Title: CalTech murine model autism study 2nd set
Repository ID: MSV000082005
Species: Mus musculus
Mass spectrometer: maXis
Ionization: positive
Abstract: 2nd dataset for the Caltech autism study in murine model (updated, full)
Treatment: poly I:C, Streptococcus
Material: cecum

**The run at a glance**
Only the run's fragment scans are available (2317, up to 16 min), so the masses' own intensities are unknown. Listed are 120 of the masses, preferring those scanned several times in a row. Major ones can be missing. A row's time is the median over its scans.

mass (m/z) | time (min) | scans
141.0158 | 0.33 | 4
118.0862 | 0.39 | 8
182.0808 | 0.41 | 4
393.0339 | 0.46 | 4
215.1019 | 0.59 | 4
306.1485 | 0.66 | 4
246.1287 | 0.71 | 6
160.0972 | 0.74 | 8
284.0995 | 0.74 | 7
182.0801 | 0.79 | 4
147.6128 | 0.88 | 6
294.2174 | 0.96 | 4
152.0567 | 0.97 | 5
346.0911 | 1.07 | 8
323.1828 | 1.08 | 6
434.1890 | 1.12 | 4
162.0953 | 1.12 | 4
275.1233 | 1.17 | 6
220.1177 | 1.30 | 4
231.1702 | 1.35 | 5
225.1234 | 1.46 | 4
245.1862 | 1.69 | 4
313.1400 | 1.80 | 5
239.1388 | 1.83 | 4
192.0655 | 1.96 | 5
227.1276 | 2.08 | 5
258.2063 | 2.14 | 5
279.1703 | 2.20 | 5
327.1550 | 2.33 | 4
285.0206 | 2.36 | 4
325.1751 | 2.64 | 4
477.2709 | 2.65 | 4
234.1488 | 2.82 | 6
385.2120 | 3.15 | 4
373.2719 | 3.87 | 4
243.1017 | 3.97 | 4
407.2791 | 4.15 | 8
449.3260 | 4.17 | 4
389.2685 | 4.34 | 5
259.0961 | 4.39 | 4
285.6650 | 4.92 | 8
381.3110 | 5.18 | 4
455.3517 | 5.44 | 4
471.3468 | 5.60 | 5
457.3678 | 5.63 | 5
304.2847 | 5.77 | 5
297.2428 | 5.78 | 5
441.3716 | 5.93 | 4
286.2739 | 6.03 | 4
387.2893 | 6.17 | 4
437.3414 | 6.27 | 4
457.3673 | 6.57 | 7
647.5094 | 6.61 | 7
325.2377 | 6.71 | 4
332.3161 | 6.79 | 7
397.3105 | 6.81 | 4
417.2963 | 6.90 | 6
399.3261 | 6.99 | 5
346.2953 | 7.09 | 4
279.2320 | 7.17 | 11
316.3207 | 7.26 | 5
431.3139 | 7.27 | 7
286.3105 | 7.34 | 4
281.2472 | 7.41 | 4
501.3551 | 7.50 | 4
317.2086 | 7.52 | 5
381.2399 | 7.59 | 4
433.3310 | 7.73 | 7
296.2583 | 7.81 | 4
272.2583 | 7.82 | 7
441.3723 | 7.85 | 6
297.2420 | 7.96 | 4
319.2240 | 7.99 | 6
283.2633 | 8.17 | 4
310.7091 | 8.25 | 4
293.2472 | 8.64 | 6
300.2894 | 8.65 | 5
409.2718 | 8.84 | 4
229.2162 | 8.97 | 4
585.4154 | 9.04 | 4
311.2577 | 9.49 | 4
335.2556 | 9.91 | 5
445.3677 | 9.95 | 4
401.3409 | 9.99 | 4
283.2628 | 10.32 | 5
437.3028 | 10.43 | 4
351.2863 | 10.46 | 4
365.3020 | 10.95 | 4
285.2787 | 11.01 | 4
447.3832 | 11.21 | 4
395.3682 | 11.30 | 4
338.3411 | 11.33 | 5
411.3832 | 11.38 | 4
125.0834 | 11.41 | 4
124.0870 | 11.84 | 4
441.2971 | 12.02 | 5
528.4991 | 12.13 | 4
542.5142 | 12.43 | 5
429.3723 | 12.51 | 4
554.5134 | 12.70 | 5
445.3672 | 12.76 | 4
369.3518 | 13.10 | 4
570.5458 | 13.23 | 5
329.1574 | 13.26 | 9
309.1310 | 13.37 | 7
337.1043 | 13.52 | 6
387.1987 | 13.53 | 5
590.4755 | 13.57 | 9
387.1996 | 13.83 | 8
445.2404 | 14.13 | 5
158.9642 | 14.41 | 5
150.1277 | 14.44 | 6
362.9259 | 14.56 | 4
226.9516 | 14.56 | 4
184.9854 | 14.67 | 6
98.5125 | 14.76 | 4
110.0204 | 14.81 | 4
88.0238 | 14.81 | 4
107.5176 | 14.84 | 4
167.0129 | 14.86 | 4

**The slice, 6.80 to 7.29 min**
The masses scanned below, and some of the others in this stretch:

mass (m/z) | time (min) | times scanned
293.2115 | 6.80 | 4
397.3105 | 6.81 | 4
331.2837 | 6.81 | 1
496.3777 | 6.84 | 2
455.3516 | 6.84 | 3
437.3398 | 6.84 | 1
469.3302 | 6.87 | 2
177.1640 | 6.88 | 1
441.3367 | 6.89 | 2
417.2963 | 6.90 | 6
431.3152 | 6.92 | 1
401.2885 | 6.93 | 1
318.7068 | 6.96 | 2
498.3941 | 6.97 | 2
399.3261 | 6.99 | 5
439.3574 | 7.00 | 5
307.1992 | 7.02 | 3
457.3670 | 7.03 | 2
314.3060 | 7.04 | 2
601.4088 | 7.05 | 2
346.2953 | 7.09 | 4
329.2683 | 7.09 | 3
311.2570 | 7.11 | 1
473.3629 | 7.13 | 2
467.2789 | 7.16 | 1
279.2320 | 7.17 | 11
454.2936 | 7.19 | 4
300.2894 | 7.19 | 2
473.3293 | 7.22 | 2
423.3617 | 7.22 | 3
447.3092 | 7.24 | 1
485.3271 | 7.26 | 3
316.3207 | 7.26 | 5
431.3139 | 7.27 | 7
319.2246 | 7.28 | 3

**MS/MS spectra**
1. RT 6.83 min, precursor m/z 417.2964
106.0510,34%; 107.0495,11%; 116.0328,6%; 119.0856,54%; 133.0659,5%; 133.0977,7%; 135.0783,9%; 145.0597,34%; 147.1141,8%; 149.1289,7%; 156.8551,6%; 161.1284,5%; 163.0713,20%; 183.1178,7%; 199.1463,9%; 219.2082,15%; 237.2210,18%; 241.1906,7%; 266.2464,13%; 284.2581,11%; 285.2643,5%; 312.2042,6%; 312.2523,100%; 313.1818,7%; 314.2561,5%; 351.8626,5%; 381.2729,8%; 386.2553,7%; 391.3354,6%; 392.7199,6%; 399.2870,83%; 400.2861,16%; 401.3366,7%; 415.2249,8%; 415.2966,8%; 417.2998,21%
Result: Ion C21H41N2O6+, likely [M+H]+ of C21H40N2O6; structure open. Likely class: Carboxylic acids and derivatives.
Peak assignments:
m/z 106.0510 C3H8NO3+
m/z 107.0495 C7H7O+
m/z 119.0856 C9H11+
m/z 133.0659 C9H9O+
m/z 133.0977 C5H13N2O2+
m/z 145.0597 C5H9N2O3+
m/z 149.1289 C6H17N2O2+
m/z 161.1284 C7H17N2O2+
m/z 163.0713 C5H11N2O4+
m/z 183.1178 C14H15+
m/z 219.2082 C11H27N2O2+
m/z 237.2210 C16H29O+
m/z 241.1906 C13H25N2O2+
m/z 266.2464 C17H32NO+
m/z 284.2581 C17H34NO2+
m/z 312.2523 C18H34NO3+
m/z 381.2729 C21H37N2O4+
m/z 386.2553 C20H36NO6+
m/z 399.2870 C21H39N2O5+
m/z 417.2998 C21H41N2O6+ (precursor)
Chance of each structure for C21H40N2O6 [M+H]+:
CCCCCCCCCCCCCC(O)CC(=O)NCC(=O)NC(CO)C(=O)O (in silico), p=20%
CC(C)CCCCCCCCCCC(O)CC(=O)NCC(=O)NC(CO)C(=O)O (in silico), p=4%
other, p=76%

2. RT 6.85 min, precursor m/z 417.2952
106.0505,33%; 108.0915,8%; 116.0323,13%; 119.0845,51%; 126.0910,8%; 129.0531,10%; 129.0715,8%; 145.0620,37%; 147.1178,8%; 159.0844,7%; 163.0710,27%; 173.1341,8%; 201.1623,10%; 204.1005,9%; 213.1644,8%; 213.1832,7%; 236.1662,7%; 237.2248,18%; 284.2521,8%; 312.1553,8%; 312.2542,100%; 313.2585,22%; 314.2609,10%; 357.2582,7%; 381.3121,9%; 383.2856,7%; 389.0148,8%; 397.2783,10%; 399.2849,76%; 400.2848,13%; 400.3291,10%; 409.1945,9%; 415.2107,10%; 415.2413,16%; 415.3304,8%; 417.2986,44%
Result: Ion C21H41N2O6+, likely [M+H]+ of C21H40N2O6; structure open. Likely class: Carboxylic acids and derivatives. This scan alone may not settle the call.
Peak assignments:
m/z 106.0505 C3H8NO3+
m/z 119.0845 C9H11+
m/z 126.0910 C7H12NO+
m/z 147.1178 C11H15+
m/z 163.0710 C5H11N2O4+
m/z 201.1623 C15H21+
m/z 204.1005 C12H14NO2+
m/z 213.1644 C16H21+
m/z 213.1832 C13H25O2+
m/z 312.2542 C18H34NO3+
m/z 399.2849 C21H39N2O5+
m/z 417.2986 C21H41N2O6+ (precursor)
Chance of each structure for C21H40N2O6 [M+H]+:
CCCCCCCCCCCCCC(O)CC(=O)NCC(=O)NC(CO)C(=O)O (in silico), p=18%
CC(C)CCCCCCCCCCC(O)CC(=O)NCC(=O)NC(CO)C(=O)O (in silico), p=3%
other, p=79%

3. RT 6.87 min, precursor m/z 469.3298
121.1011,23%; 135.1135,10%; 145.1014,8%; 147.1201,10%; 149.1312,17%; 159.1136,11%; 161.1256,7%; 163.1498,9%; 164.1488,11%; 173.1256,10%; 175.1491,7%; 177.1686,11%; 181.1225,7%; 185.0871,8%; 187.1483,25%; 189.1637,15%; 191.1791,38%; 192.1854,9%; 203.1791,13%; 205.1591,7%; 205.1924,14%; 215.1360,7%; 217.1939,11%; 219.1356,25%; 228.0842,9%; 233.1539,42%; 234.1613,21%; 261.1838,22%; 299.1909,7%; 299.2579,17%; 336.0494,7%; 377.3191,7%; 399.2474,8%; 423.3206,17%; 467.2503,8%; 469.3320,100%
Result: Best ion formula, uncertain: C30H45O4+.
Peak assignments:
m/z 121.1011 C9H13+
m/z 145.1014 C11H13+
m/z 149.1312 C11H17+
m/z 175.1491 C13H19+
m/z 181.1225 C11H17O2+
m/z 187.1483 C14H19+
m/z 189.1637 C14H21+
m/z 191.1791 C14H23+
m/z 203.1791 C15H23+
m/z 205.1591 C14H21O+
m/z 217.1939 C16H25+
m/z 233.1539 C15H21O2+
m/z 234.1613 C15H22O2+•
m/z 261.1838 C17H25O2+
m/z 299.2579 C18H35O3+
m/z 377.3191 C28H41+
m/z 469.3320 C30H45O4+ (precursor)

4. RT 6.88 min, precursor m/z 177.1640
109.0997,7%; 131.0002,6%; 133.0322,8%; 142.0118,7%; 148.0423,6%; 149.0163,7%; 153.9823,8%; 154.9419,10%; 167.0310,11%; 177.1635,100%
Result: Best ion formula, uncertain: C13H21+. Possibly formed in the source.

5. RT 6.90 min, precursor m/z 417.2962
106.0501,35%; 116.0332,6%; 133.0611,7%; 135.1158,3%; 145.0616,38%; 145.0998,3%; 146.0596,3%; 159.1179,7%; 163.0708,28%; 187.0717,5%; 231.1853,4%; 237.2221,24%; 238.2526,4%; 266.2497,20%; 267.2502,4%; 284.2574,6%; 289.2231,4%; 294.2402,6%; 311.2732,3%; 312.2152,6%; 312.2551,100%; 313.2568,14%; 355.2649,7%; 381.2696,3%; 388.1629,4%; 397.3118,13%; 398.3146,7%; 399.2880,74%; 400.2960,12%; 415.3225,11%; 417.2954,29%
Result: Ion C21H41N2O6+, likely [M+H]+ of C21H40N2O6; structure open. Likely class: Carboxylic acids and derivatives.
Peak assignments:
m/z 106.0501 C3H8NO3+
m/z 116.0332 C4H6NO3+
m/z 133.0611 C4H9N2O3+
m/z 145.0616 C5H9N2O3+
m/z 159.1179 C12H15+
m/z 163.0708 C5H11N2O4+
m/z 187.0717 C7H11N2O4+
m/z 237.2221 C16H29O+
m/z 238.2526 C16H32N+
m/z 266.2497 C17H32NO+
m/z 284.2574 C17H34NO2+
m/z 312.2152 C17H30NO4+
m/z 312.2551 C18H34NO3+
m/z 399.2880 C21H39N2O5+
m/z 417.2954 C21H41N2O6+ (precursor)
Chance of each structure for C21H40N2O6 [M+H]+:
CCCCCCCCCCCCCC(O)CC(=O)NCC(=O)NC(CO)C(=O)O (in silico), p=20%
CC(C)CCCCCCCCCCC(O)CC(=O)NCC(=O)NC(CO)C(=O)O (in silico), p=4%
other, p=76%

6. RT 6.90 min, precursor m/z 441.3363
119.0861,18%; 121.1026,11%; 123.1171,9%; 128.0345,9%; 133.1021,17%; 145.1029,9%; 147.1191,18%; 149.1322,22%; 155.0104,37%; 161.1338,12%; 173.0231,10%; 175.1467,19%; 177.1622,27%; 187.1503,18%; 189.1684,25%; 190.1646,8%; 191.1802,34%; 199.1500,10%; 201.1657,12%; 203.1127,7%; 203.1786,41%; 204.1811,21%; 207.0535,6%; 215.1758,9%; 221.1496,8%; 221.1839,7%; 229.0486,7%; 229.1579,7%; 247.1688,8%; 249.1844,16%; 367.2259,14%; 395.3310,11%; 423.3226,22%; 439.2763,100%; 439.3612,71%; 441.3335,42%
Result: Composition C29H45O3+; not identified further.

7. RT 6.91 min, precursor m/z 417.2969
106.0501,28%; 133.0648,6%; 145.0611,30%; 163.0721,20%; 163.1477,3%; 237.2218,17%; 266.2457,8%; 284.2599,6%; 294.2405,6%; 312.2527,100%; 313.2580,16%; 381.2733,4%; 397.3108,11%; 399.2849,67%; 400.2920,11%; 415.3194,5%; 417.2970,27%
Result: Ion C21H41N2O6+, likely [M+H]+ of C21H40N2O6; structure open.
Peak assignments:
m/z 106.0501 C3H8NO3+
m/z 133.0648 C9H9O+
m/z 145.0611 C5H9N2O3+
m/z 163.0721 C5H11N2O4+
m/z 237.2218 C16H29O+
m/z 266.2457 C17H32NO+
m/z 284.2599 C17H34NO2+
m/z 294.2405 C18H32NO2+
m/z 312.2527 C18H34NO3+
m/z 381.2733 C21H37N2O4+
m/z 399.2849 C21H39N2O5+
m/z 417.2970 C21H41N2O6+ (precursor)
Chance of each structure for C21H40N2O6 [M+H]+:
CCCCCCCCCCCCCC(O)CC(=O)NCC(=O)NC(CO)C(=O)O (in silico), p=20%
CC(C)CCCCCCCCCCC(O)CC(=O)NCC(=O)NC(CO)C(=O)O (in silico), p=4%
other, p=76%

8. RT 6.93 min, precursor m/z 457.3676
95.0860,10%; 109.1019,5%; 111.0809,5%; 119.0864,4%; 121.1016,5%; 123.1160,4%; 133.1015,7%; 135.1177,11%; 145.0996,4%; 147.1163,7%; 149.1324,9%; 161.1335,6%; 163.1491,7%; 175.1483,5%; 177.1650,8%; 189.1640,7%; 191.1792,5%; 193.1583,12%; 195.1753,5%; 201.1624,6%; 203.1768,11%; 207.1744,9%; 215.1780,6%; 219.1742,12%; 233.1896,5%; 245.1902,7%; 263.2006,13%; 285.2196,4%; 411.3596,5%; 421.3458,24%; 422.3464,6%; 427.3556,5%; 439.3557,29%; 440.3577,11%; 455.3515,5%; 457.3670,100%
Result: Composition C30H49O3+; not identified further.
Peak assignments:
m/z 95.0860 C7H11+
m/z 109.1019 C8H13+
m/z 111.0809 C7H11O+
m/z 119.0864 C9H11+
m/z 121.1016 C9H13+
m/z 123.1160 C9H15+
m/z 133.1015 C10H13+
m/z 135.1177 C10H15+
m/z 147.1163 C11H15+
m/z 149.1324 C11H17+
m/z 161.1335 C12H17+
m/z 163.1491 C12H19+
m/z 175.1483 C13H19+
m/z 177.1650 C13H21+
m/z 189.1640 C14H21+
m/z 191.1792 C14H23+
m/z 193.1583 C13H21O+
m/z 195.1753 C13H23O+
m/z 201.1624 C15H21+
m/z 207.1744 C14H23O+
m/z 215.1780 C16H23+
m/z 219.1742 C15H23O+
m/z 233.1896 C16H25O+
m/z 245.1902 C17H25O+
m/z 263.2006 C17H27O2+
m/z 285.2196 C20H29O+
m/z 411.3596 C29H47O+
m/z 421.3458 C30H45O+
m/z 427.3556 C29H47O2+
m/z 439.3557 C30H47O2+
m/z 457.3670 C30H49O3+ (precursor)

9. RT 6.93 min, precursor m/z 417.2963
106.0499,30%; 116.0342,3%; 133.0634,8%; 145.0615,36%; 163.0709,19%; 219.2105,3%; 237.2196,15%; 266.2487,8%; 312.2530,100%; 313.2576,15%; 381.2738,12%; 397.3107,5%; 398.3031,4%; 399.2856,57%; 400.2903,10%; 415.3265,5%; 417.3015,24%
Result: Ion C21H41N2O6+, likely [M+H]+ of C21H40N2O6; structure open. Likely class: Carboxylic acids and derivatives.
Peak assignments:
m/z 106.0499 C3H8NO3+
m/z 145.0615 C5H9N2O3+
m/z 163.0709 C5H11N2O4+
m/z 237.2196 C16H29O+
m/z 266.2487 C17H32NO+
m/z 312.2530 C18H34NO3+
m/z 381.2738 C21H37N2O4+
m/z 399.2856 C21H39N2O5+
Chance of each structure for C21H40N2O6 [M+H]+:
CCCCCCCCCCCCCC(O)CC(=O)NCC(=O)NC(CO)C(=O)O (in silico), p=20%
CC(C)CCCCCCCCCCC(O)CC(=O)NCC(=O)NC(CO)C(=O)O (in silico), p=4%
other, p=76%

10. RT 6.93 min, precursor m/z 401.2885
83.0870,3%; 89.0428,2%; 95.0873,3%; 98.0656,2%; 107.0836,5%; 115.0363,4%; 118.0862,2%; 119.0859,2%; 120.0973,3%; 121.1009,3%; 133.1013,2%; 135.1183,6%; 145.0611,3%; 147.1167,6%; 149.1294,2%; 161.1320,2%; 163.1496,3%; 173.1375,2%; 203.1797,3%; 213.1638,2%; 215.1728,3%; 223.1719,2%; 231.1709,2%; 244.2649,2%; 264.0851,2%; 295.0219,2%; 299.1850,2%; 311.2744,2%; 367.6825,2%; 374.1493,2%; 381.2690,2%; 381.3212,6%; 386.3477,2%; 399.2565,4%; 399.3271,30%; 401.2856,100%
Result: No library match. No confident formula. Low-mass fragments fit 161.1320 C12H17+, 147.1167 C11H15+, 133.1013 C10H13+, 121.1009 C9H13+, 119.0859 C9H11+, 118.0862 C5H12NO2+.

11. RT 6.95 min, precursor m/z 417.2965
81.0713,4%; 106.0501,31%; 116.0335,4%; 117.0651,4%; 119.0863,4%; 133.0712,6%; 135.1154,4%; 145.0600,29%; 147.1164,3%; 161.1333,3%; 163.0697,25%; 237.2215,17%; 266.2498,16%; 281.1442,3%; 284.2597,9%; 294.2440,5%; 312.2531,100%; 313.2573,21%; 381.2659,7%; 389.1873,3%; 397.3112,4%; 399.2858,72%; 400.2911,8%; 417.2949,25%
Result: Ion C21H41N2O6+, likely [M+H]+ of C21H40N2O6; structure open. Likely class: Carboxylic acids and derivatives.
Peak assignments:
m/z 106.0501 C3H8NO3+
m/z 116.0335 C4H6NO3+
m/z 145.0600 C5H9N2O3+
m/z 237.2215 C16H29O+
m/z 266.2498 C17H32NO+
m/z 284.2597 C17H34NO2+
m/z 294.2440 C18H32NO2+
m/z 312.2531 C18H34NO3+
m/z 399.2858 C21H39N2O5+
m/z 417.2949 C21H41N2O6+ (precursor)
Chance of each structure for C21H40N2O6 [M+H]+:
CCCCCCCCCCCCCC(O)CC(=O)NCC(=O)NC(CO)C(=O)O (in silico), p=20%
CC(C)CCCCCCCCCCC(O)CC(=O)NCC(=O)NC(CO)C(=O)O (in silico), p=4%
other, p=76%

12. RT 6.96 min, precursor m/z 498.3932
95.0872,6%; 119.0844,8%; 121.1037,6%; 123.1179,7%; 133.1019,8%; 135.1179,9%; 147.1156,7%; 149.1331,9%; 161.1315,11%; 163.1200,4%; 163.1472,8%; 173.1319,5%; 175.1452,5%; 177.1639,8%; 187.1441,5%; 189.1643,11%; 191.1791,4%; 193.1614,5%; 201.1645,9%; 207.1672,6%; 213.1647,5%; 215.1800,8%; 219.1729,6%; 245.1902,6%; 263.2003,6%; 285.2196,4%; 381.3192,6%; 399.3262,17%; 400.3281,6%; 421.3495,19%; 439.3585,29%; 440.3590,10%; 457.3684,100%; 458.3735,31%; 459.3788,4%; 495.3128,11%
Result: Best ion formula, uncertain: C32H52NO3+. Another ion of the same compound would help confirm this.
Peak assignments:
m/z 119.0844 C9H11+
m/z 123.1179 C9H15+
m/z 133.1019 C10H13+
m/z 135.1179 C10H15+
m/z 147.1156 C11H15+
m/z 149.1331 C11H17+
m/z 161.1315 C12H17+
m/z 163.1472 C12H19+
m/z 173.1319 C13H17+
m/z 177.1639 C13H21+
m/z 189.1643 C14H21+
m/z 201.1645 C15H21+
m/z 213.1647 C16H21+
m/z 215.1800 C16H23+
m/z 219.1729 C15H23O+
m/z 245.1902 C17H25O+
m/z 263.2003 C17H27O2+
m/z 285.2196 C20H29O+
m/z 399.3262 C27H43O2+
m/z 421.3495 C30H45O+
m/z 439.3585 C30H47O2+
m/z 457.3684 C30H49O3+

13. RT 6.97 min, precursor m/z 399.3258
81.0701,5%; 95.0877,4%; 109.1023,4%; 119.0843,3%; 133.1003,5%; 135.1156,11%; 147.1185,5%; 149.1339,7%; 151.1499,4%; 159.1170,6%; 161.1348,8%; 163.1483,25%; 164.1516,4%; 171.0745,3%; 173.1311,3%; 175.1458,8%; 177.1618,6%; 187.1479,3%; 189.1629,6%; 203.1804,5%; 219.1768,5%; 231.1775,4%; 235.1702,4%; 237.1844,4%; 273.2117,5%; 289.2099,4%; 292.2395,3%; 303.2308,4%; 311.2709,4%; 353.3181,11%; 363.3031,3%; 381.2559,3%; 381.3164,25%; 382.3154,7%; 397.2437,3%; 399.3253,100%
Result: Composition C27H43O2+; not identified further.
Peak assignments:
m/z 81.0701 C6H9+
m/z 109.1023 C8H13+
m/z 119.0843 C9H11+
m/z 133.1003 C10H13+
m/z 135.1156 C10H15+
m/z 159.1170 C12H15+
m/z 163.1483 C12H19+
m/z 173.1311 C13H17+
m/z 187.1479 C14H19+
m/z 189.1629 C14H21+
m/z 203.1804 C15H23+
m/z 235.1702 C15H23O2+
m/z 237.1844 C15H25O2+
m/z 292.2395 C19H32O2+•
m/z 303.2308 C20H31O2+
m/z 311.2709 C23H35+
m/z 353.3181 C26H41+
m/z 363.3031 C27H39+
m/z 381.3164 C27H41O+
m/z 399.3253 C27H43O2+ (precursor)
Chance of each structure:
Tacalcitol, C=C1C(=CC=C2CCCC3(C)C2CCC3C(C)CCC(O)C(C)C)CC(O)CC1O as [M+H-H2O]+, p=7%
Secalciferol, C=C1CCC(O)CC1=CC=C1CCCC2(C)C1CCC2C(C)CCC(O)C(C)(C)O as [M+H-H2O]+, p=5%
CC(CCC(=O)C1CC1)C1CCC2C3CC=C4CC(O)CCC4(C)C3CCC12C as [M+H]+, p=4%
CC(C)=CC(=O)CC(C)C1CCC2C3CC=C4CC(O)CCC4(C)C3CCC12C as [M+H]+, p=4%
other, p=80%

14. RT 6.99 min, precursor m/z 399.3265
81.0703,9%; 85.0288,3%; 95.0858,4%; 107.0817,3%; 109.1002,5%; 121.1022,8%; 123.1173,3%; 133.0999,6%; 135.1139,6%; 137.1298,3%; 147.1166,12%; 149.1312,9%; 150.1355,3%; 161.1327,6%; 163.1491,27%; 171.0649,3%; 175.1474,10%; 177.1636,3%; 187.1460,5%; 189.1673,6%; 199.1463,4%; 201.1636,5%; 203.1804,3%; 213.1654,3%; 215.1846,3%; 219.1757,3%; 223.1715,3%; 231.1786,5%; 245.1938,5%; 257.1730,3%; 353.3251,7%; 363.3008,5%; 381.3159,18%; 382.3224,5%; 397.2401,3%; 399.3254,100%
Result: Composition C27H43O2+; not identified further.
Peak assignments:
m/z 81.0703 C6H9+
m/z 85.0288 C4H5O2+
m/z 95.0858 C7H11+
m/z 109.1002 C8H13+
m/z 121.1022 C9H13+
m/z 123.1173 C9H15+
m/z 147.1166 C11H15+
m/z 149.1312 C11H17+
m/z 161.1327 C12H17+
m/z 163.1491 C12H19+
m/z 175.1474 C13H19+
m/z 177.1636 C13H21+
m/z 201.1636 C15H21+
m/z 203.1804 C15H23+
m/z 213.1654 C16H21+
m/z 219.1757 C15H23O+
m/z 381.3159 C27H41O+
m/z 382.3224 C27H42O+•
m/z 399.3254 C27H43O2+ (precursor)

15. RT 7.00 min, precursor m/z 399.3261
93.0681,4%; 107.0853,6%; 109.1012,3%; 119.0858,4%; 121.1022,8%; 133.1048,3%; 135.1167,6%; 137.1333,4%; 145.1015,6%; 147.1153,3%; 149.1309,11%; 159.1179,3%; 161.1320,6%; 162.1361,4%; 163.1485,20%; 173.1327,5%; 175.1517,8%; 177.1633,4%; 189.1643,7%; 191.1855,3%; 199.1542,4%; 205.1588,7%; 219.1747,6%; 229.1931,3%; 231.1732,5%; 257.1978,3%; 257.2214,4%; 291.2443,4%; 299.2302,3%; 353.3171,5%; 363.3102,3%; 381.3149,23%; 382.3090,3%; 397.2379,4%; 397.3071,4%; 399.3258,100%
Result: Composition C27H43O2+; not identified further.
Peak assignments:
m/z 107.0853 C8H11+
m/z 109.1012 C8H13+
m/z 119.0858 C9H11+
m/z 121.1022 C9H13+
m/z 135.1167 C10H15+
m/z 137.1333 C10H17+
m/z 145.1015 C11H13+
m/z 159.1179 C12H15+
m/z 161.1320 C12H17+
m/z 163.1485 C12H19+
m/z 173.1327 C13H17+
m/z 177.1633 C13H21+
m/z 189.1643 C14H21+
m/z 205.1588 C14H21O+
m/z 219.1747 C15H23O+
m/z 231.1732 C16H23O+
m/z 381.3149 C27H41O+
m/z 399.3258 C27H43O2+ (precursor)

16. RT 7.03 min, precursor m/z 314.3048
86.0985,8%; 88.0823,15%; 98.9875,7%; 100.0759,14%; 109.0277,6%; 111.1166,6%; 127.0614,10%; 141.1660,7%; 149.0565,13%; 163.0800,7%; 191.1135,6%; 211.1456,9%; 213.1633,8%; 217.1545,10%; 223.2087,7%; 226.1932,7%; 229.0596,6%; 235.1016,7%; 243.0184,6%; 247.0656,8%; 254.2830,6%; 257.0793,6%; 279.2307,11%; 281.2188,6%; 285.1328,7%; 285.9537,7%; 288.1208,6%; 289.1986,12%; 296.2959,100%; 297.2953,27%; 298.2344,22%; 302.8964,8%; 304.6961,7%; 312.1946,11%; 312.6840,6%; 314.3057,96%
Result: Composition C19H40NO2+; not identified further.

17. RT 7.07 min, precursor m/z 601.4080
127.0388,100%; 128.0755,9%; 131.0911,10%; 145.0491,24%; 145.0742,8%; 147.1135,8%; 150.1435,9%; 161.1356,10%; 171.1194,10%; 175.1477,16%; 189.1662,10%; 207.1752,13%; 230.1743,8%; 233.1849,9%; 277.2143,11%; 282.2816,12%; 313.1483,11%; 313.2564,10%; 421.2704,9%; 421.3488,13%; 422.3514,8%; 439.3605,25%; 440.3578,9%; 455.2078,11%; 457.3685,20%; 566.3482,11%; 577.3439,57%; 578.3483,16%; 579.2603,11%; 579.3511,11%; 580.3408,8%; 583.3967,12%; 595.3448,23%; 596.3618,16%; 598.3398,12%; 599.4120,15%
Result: Best ion formula, uncertain: C36H57O7+. This scan alone may not settle the call.
Peak assignments:
m/z 127.0388 C6H7O3+
m/z 145.0491 C6H9O4+
m/z 175.1477 C13H19+
m/z 207.1752 C14H23O+
m/z 277.2143 C18H29O2+
m/z 421.3488 C30H45O+
m/z 439.3605 C30H47O2+
m/z 457.3685 C30H49O3+
m/z 583.3967 C36H55O6+

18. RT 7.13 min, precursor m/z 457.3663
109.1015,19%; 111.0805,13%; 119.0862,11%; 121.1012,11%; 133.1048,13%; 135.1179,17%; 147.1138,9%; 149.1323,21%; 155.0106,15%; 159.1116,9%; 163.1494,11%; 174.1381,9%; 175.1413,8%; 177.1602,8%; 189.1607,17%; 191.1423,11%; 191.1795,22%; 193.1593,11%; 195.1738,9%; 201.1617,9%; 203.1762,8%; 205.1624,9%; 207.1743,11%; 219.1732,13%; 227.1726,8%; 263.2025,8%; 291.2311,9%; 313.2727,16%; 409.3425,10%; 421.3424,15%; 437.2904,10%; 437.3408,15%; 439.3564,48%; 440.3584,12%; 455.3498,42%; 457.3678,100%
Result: Best ion formula, uncertain: C30H49O3+.
Peak assignments:
m/z 109.1015 C8H13+
m/z 111.0805 C7H11O+
m/z 119.0862 C9H11+
m/z 121.1012 C9H13+
m/z 135.1179 C10H15+
m/z 149.1323 C11H17+
m/z 163.1494 C12H19+
m/z 191.1423 C13H19O+
m/z 191.1795 C14H23+
m/z 193.1593 C13H21O+
m/z 195.1738 C13H23O+
m/z 207.1743 C14H23O+
m/z 219.1732 C15H23O+
m/z 263.2025 C17H27O2+
m/z 291.2311 C19H31O2+
m/z 313.2727 C19H37O3+
m/z 439.3564 C30H47O2+
m/z 457.3678 C30H49O3+ (precursor)

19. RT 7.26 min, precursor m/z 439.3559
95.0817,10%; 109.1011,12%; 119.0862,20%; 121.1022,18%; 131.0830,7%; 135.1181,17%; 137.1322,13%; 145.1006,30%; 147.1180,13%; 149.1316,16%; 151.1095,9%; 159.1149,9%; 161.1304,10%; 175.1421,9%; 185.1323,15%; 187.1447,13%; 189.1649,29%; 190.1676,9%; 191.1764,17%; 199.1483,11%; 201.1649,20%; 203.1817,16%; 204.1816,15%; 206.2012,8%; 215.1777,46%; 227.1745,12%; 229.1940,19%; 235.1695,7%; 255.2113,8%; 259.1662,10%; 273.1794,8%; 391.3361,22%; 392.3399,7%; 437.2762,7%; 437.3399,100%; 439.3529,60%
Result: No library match. No confident formula. Low-mass fragments fit 147.1180 C11H15+, 137.1322 C10H17+, 135.1181 C10H15+, 121.1022 C9H13+, 119.0862 C9H11+, 109.1011 C8H13+.

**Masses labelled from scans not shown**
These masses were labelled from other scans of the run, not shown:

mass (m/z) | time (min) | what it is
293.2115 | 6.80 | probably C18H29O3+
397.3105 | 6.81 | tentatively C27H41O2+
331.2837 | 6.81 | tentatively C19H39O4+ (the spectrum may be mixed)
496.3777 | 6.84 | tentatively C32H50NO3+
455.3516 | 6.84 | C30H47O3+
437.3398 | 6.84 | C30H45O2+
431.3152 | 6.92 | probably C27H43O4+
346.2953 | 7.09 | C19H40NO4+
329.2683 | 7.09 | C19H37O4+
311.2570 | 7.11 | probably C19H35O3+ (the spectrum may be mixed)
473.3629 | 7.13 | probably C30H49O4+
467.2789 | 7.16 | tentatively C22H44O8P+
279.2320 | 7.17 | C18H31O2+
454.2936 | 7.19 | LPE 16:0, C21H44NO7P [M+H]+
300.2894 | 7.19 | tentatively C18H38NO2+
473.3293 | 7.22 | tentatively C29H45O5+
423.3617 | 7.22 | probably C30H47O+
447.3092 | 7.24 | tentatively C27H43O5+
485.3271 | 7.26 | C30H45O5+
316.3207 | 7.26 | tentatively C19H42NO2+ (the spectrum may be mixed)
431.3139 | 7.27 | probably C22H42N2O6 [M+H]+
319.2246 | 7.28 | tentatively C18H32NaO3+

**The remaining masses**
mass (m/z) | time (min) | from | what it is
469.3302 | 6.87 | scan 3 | tentatively C30H45O4+
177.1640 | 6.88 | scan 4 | tentatively C13H21+
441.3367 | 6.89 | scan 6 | probably C29H45O3+
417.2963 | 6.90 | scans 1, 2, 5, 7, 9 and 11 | probably C21H40N2O6 [M+H]+
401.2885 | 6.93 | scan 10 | unknown
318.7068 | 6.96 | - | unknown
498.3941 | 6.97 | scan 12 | tentatively C32H52NO3+
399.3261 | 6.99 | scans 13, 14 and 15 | C27H43O2+
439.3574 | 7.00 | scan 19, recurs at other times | unknown (perhaps background, or a peak's tail)
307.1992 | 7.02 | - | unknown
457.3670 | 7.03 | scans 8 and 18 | C30H49O3+
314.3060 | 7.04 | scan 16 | probably C19H40NO2+
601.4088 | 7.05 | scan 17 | tentatively C36H57O7+